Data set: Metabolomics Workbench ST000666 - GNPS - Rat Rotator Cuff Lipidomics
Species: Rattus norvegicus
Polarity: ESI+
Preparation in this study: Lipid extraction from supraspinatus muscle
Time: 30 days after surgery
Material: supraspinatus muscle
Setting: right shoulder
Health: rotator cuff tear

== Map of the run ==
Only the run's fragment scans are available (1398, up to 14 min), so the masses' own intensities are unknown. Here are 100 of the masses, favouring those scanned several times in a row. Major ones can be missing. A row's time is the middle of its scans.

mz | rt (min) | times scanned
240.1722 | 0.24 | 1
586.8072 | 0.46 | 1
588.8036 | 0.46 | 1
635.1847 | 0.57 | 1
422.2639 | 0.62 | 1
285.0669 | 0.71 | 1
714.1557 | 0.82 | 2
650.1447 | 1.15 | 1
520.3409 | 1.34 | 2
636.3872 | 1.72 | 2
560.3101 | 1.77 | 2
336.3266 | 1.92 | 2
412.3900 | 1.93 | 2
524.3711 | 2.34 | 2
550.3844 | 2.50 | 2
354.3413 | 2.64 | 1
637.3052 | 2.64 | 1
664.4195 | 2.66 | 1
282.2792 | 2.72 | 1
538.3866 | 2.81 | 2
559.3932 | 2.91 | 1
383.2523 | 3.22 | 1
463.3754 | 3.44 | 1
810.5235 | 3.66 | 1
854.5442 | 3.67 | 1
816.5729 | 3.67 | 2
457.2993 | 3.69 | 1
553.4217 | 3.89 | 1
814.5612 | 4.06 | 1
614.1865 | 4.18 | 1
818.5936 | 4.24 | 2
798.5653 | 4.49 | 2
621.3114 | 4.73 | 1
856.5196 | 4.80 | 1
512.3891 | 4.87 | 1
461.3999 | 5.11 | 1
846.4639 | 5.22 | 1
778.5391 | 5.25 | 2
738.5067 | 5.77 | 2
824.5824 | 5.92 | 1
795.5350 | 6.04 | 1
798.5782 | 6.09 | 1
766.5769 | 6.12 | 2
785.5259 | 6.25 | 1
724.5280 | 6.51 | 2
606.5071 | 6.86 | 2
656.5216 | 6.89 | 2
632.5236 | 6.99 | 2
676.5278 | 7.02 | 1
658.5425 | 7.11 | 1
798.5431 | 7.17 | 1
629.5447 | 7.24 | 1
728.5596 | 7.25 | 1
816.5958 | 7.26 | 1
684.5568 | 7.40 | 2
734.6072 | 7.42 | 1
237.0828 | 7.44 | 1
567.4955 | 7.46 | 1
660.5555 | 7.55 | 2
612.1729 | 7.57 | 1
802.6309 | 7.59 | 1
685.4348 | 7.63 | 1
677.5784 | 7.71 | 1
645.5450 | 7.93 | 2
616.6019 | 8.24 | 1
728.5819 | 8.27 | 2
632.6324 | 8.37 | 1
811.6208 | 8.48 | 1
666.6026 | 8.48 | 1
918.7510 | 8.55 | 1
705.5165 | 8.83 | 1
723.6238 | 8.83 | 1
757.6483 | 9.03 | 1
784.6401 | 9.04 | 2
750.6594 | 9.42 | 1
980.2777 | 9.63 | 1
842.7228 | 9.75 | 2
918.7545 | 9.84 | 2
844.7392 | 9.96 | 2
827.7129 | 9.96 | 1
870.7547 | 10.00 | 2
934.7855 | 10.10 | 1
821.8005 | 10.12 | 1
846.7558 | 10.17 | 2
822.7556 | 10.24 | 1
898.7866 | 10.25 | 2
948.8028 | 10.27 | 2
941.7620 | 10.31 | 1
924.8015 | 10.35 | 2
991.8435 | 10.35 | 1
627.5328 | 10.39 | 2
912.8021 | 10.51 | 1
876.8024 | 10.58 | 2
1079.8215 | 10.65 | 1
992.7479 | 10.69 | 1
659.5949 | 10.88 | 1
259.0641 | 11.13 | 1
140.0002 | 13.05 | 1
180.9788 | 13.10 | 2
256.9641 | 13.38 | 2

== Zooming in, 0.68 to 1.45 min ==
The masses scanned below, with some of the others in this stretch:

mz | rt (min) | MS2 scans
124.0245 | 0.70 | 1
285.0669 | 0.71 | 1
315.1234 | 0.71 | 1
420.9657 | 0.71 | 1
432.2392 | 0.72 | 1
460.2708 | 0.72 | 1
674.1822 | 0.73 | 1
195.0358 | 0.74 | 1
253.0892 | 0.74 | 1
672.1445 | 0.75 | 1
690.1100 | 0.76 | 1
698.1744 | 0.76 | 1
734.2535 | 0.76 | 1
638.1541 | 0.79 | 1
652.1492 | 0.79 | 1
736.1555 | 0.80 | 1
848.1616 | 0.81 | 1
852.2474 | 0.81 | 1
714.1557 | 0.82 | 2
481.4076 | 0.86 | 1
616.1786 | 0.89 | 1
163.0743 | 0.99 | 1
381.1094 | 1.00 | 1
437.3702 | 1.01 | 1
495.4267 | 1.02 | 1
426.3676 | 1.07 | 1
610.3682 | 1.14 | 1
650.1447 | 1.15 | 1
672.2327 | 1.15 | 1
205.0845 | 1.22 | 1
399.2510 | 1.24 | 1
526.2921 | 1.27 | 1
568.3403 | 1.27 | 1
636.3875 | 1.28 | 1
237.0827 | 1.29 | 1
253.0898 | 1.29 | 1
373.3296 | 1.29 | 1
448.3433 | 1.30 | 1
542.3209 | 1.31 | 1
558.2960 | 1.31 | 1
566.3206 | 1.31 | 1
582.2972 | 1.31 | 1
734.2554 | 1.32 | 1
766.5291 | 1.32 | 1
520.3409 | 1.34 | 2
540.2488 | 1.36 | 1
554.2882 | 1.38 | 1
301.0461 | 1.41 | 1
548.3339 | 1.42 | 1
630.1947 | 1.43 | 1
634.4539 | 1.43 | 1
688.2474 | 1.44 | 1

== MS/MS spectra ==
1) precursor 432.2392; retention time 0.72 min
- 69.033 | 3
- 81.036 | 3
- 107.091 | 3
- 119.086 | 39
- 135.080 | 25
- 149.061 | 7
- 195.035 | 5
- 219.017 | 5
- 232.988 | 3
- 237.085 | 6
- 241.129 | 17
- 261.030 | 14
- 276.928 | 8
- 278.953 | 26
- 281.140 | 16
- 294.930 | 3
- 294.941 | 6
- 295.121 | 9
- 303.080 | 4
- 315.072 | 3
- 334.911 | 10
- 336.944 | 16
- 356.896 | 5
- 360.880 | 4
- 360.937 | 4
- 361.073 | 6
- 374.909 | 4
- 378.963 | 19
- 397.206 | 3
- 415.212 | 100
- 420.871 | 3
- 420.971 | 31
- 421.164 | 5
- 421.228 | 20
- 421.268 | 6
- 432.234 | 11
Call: Tentative composition C24H34NO6+. The call may need more than this one scan. Confidence 0.53.
Peaks:
432.234: C24H34NO6+ (precursor)
415.212: C24H31O6+ loss of NH3
281.140: C15H21O5+
135.080: C9H11O+
119.086: C9H11+

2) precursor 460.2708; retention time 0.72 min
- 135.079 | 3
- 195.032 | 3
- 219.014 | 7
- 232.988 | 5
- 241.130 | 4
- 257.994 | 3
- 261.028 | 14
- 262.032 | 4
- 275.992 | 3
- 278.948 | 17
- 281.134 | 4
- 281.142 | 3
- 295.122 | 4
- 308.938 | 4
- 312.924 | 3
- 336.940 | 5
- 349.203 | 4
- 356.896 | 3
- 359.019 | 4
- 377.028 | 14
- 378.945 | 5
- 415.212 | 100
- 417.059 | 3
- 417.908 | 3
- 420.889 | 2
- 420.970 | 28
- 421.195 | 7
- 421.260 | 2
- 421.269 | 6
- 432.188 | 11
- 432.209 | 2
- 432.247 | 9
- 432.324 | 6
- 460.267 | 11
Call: Tentative composition C27H34N5O2+. Confidence 0.54.
Peaks:
460.267: C27H34N5O2+ (precursor)
415.212: C25H27N4O2+ loss of C2H7N
349.203: C21H25N4O+

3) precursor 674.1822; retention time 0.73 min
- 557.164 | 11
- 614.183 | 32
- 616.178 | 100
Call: Formula candidates: C42H28NO8+ 0.12. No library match.

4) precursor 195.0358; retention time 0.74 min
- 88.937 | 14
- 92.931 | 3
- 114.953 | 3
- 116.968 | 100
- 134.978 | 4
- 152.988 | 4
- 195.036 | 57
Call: Likely inorganic or metal-containing ion. Confidence 0.80.

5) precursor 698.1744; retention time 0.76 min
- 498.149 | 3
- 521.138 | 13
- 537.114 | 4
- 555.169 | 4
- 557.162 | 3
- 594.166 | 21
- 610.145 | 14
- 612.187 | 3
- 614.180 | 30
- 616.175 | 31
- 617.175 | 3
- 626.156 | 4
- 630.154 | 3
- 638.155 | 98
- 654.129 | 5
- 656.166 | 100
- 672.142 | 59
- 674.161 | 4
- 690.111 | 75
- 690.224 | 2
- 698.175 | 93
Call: Losses from the precursor: C2H2O to 656.166, C2H4O2 to 638.155. No confident formula. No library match.

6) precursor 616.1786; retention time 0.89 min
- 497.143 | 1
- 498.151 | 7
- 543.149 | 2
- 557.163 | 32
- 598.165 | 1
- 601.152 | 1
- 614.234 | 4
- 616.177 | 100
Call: Formula candidates: C28H30N3O13+ 0.24. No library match.

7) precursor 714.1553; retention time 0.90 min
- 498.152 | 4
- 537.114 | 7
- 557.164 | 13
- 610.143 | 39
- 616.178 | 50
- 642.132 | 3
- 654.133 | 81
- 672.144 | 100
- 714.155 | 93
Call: Losses from the precursor: C2H2O to 672.144, C2H4O2 to 654.133, H3PO4 to 616.178. No confident formula. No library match.

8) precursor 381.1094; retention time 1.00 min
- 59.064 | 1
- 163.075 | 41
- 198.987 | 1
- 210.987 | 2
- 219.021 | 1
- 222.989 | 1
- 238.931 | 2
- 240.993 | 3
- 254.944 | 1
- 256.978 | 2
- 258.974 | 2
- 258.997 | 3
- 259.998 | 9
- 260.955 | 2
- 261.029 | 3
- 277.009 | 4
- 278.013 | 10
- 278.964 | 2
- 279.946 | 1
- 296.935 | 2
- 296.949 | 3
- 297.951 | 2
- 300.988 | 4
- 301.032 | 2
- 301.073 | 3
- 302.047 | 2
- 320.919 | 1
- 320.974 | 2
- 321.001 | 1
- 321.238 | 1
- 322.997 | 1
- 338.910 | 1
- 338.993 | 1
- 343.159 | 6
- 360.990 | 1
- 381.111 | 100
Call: Formula candidates: C15H20F3N2O4S+ 0.96. Top candidate: [M+H]+ of C15H19F3N2O4S. If C15H20F3N2O4S+: fragment formulas: 302.047 C13H11F3NO2S+, 301.073 C11H16F3O4S+, 277.009 C9H7F2N2O4S+, 261.029 C13H7F2N2S+, 210.987 C6H5F2O4S+, 163.075 C10H11O2+. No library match.

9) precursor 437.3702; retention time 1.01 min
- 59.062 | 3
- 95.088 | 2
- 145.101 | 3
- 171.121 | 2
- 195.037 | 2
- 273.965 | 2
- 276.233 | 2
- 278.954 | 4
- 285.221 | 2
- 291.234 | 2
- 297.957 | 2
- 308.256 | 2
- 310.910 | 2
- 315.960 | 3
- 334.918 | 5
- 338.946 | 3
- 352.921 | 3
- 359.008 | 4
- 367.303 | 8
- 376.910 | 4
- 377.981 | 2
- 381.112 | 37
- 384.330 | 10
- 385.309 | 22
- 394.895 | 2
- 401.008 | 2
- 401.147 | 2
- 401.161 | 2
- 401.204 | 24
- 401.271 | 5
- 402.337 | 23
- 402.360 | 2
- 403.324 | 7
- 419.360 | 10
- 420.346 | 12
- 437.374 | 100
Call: Losses from the precursor: H2O to 419.360. Fragments with one fitting formula: 145.101 C11H13+. No confident formula. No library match.

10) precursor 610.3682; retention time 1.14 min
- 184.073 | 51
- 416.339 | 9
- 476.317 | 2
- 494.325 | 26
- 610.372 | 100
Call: Tentatively the lipid PC 21:1;O2 (C29H56NO10P, [M+H]+). This scan alone may not settle the call. Confidence 0.59.
Peaks:
610.372: C29H57NO10P+ (precursor)
494.325: C24H49NO7P+
416.339: C23H46NO5+
184.073: C5H15NO4P+

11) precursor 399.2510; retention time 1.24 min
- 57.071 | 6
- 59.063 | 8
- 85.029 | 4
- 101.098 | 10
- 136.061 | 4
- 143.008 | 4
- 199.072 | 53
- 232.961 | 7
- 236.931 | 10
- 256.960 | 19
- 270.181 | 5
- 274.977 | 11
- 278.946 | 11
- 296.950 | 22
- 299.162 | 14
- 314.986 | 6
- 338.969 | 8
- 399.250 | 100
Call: The ion is C18H40O7P+.

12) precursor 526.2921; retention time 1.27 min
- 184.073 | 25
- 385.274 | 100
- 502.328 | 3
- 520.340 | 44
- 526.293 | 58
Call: The ion is C27H45NO7P+. Confidence 1.00. Likely class: Glycerophospholipids.
Peaks:
526.293: C27H45NO7P+ (precursor)
385.274: C25H37O3+
184.073: C5H15NO4P+

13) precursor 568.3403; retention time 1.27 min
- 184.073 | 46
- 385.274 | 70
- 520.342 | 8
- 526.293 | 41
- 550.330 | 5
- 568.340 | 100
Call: Probably LPC 22:6, C30H50NO7P, as [M+H]+. Confidence 0.83.
Peaks:
568.340: C30H51NO7P+ (precursor)
550.330: C30H49NO6P+ loss of H2O
526.293: C27H45NO7P+ loss of C3H6
385.274: C25H37O3+
184.073: C5H15NO4P+

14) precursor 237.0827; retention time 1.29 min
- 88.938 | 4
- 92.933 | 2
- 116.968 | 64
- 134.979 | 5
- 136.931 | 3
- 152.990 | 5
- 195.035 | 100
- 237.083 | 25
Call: Likely inorganic or metal-containing ion. Confidence 0.93.

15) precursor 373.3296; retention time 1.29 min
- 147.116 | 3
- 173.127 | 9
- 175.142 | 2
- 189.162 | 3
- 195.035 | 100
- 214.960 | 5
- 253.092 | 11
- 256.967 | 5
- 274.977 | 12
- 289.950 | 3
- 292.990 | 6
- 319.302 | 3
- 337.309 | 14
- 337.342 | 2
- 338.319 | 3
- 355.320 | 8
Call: Tentative composition C22H45O4+. This scan alone may not settle the call. Some main peaks are unassigned, so the spectrum may be mixed.

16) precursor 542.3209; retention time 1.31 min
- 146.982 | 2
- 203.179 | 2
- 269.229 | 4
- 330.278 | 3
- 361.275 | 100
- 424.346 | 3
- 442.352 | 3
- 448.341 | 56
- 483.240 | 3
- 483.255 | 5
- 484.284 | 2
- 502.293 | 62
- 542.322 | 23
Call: C26H50NNaO7P+; most likely C26H50NO7P as [M+Na]+. No structure assigned. Confidence 0.85. Likely class: Glycerophospholipids. This scan alone may not settle the call.
Peaks:
542.322: C26H50NNaO7P+ (precursor)
448.341: C25H47NNaO4+ loss of CH3O3P
361.275: C23H37O3+

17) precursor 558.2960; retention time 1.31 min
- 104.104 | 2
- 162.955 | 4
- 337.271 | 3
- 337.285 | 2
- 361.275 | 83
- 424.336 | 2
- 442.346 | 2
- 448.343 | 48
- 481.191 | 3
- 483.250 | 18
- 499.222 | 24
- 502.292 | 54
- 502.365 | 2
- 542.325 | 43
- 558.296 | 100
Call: Elutes with scan 16, and the two masses fit one molecule, C26H50NO7P, as [M+Na]+ there and [M+K]+ here. So this ion is probably C26H50KNO7P+.

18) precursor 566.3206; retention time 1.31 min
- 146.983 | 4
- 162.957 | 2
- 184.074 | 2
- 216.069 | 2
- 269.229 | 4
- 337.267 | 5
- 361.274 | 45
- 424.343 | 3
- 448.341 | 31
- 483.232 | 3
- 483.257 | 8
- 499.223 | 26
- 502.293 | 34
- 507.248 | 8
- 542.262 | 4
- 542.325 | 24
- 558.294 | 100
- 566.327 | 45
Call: The ion is C28H50NNaO7P+. Confidence 0.91. Likely class: Glycerophospholipids. This scan alone may not settle the call.
Peaks:
566.327: C28H50NNaO7P+ (precursor)
507.248: C25H41NaO7P+ loss of C3H9N
361.274: C23H37O3+

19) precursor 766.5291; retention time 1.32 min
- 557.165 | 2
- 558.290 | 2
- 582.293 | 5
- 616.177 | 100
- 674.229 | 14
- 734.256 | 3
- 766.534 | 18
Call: Tentative composition C39H76NO13+. This scan alone may not settle the call. Some main peaks are unassigned, so the spectrum may be mixed.

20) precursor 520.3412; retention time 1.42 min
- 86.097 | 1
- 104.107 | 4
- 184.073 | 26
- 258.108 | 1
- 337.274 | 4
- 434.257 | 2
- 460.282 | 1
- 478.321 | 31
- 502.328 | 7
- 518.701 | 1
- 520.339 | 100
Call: Appears at about the same time as scan 16, and together they fit one molecule, C26H50NO7P, as [M+Na]+ there and [M+H]+ here. Lipid: LPC 18:2 (C26H50NO7P, [M+H]+). The chain is known only by its carbons and double bonds.
Peaks:
520.339: C26H51NO7P+ (precursor)
502.328: C26H49NO6P+ loss of H2O
337.274: C21H37O3+
184.073: C5H15NO4P+
104.107: C5H14NO+

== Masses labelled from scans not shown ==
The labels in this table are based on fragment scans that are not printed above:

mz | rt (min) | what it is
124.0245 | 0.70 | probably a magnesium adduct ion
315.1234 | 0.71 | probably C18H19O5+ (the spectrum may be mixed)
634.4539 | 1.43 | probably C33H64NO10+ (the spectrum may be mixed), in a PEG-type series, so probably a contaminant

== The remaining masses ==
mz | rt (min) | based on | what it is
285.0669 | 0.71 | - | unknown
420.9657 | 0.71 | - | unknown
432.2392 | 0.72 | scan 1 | tentatively C24H34NO6+
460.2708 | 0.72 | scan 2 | tentatively C27H34N5O2+
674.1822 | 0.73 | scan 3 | unknown
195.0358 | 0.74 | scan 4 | probably an inorganic or metal-containing ion
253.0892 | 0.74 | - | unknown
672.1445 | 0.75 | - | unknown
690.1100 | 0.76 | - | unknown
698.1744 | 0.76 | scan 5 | unknown
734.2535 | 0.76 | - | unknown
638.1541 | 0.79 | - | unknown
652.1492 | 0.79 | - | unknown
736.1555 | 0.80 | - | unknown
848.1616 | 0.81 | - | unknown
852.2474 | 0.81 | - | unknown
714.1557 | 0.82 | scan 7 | unknown
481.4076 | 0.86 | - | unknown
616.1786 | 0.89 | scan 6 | unknown
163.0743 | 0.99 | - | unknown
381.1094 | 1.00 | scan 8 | unknown
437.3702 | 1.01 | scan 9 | unknown
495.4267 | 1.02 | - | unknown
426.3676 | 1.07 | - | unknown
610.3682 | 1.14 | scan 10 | tentatively PC 21:1;O2, C29H56NO10P [M+H]+
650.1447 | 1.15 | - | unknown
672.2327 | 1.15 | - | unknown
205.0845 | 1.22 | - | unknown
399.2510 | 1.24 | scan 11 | probably C18H40O7P+
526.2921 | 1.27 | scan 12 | C27H45NO7P+
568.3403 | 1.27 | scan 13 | likely LPC 22:6, C30H50NO7P [M+H]+
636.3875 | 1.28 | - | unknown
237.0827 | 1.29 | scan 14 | probably an inorganic or metal-containing ion
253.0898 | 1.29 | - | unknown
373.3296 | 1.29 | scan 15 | tentatively C22H45O4+ (the spectrum may be mixed)
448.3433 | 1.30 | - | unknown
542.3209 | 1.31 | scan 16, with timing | probably [M+Na]+ of the molecule that gives 520.3409 (LPC 18:2)
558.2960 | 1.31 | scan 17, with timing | probably [M+K]+ of the molecule that gives 520.3409 (LPC 18:2)
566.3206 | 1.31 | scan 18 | probably C28H50NNaO7P+
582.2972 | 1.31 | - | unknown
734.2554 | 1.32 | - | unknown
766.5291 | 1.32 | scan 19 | tentatively C39H76NO13+ (the spectrum may be mixed)
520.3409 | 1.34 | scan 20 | LPC 18:2, C26H50NO7P [M+H]+
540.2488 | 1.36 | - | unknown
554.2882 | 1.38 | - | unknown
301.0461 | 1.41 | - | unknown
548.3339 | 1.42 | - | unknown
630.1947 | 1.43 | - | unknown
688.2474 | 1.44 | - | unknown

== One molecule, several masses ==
- At 1.34 min, 3 masses probably come from one molecule, LPC 18:2 (C26H50NO7P): 520.3409 [M+H]+, 542.3209 [M+Na]+ and 558.2960 [M+K]+.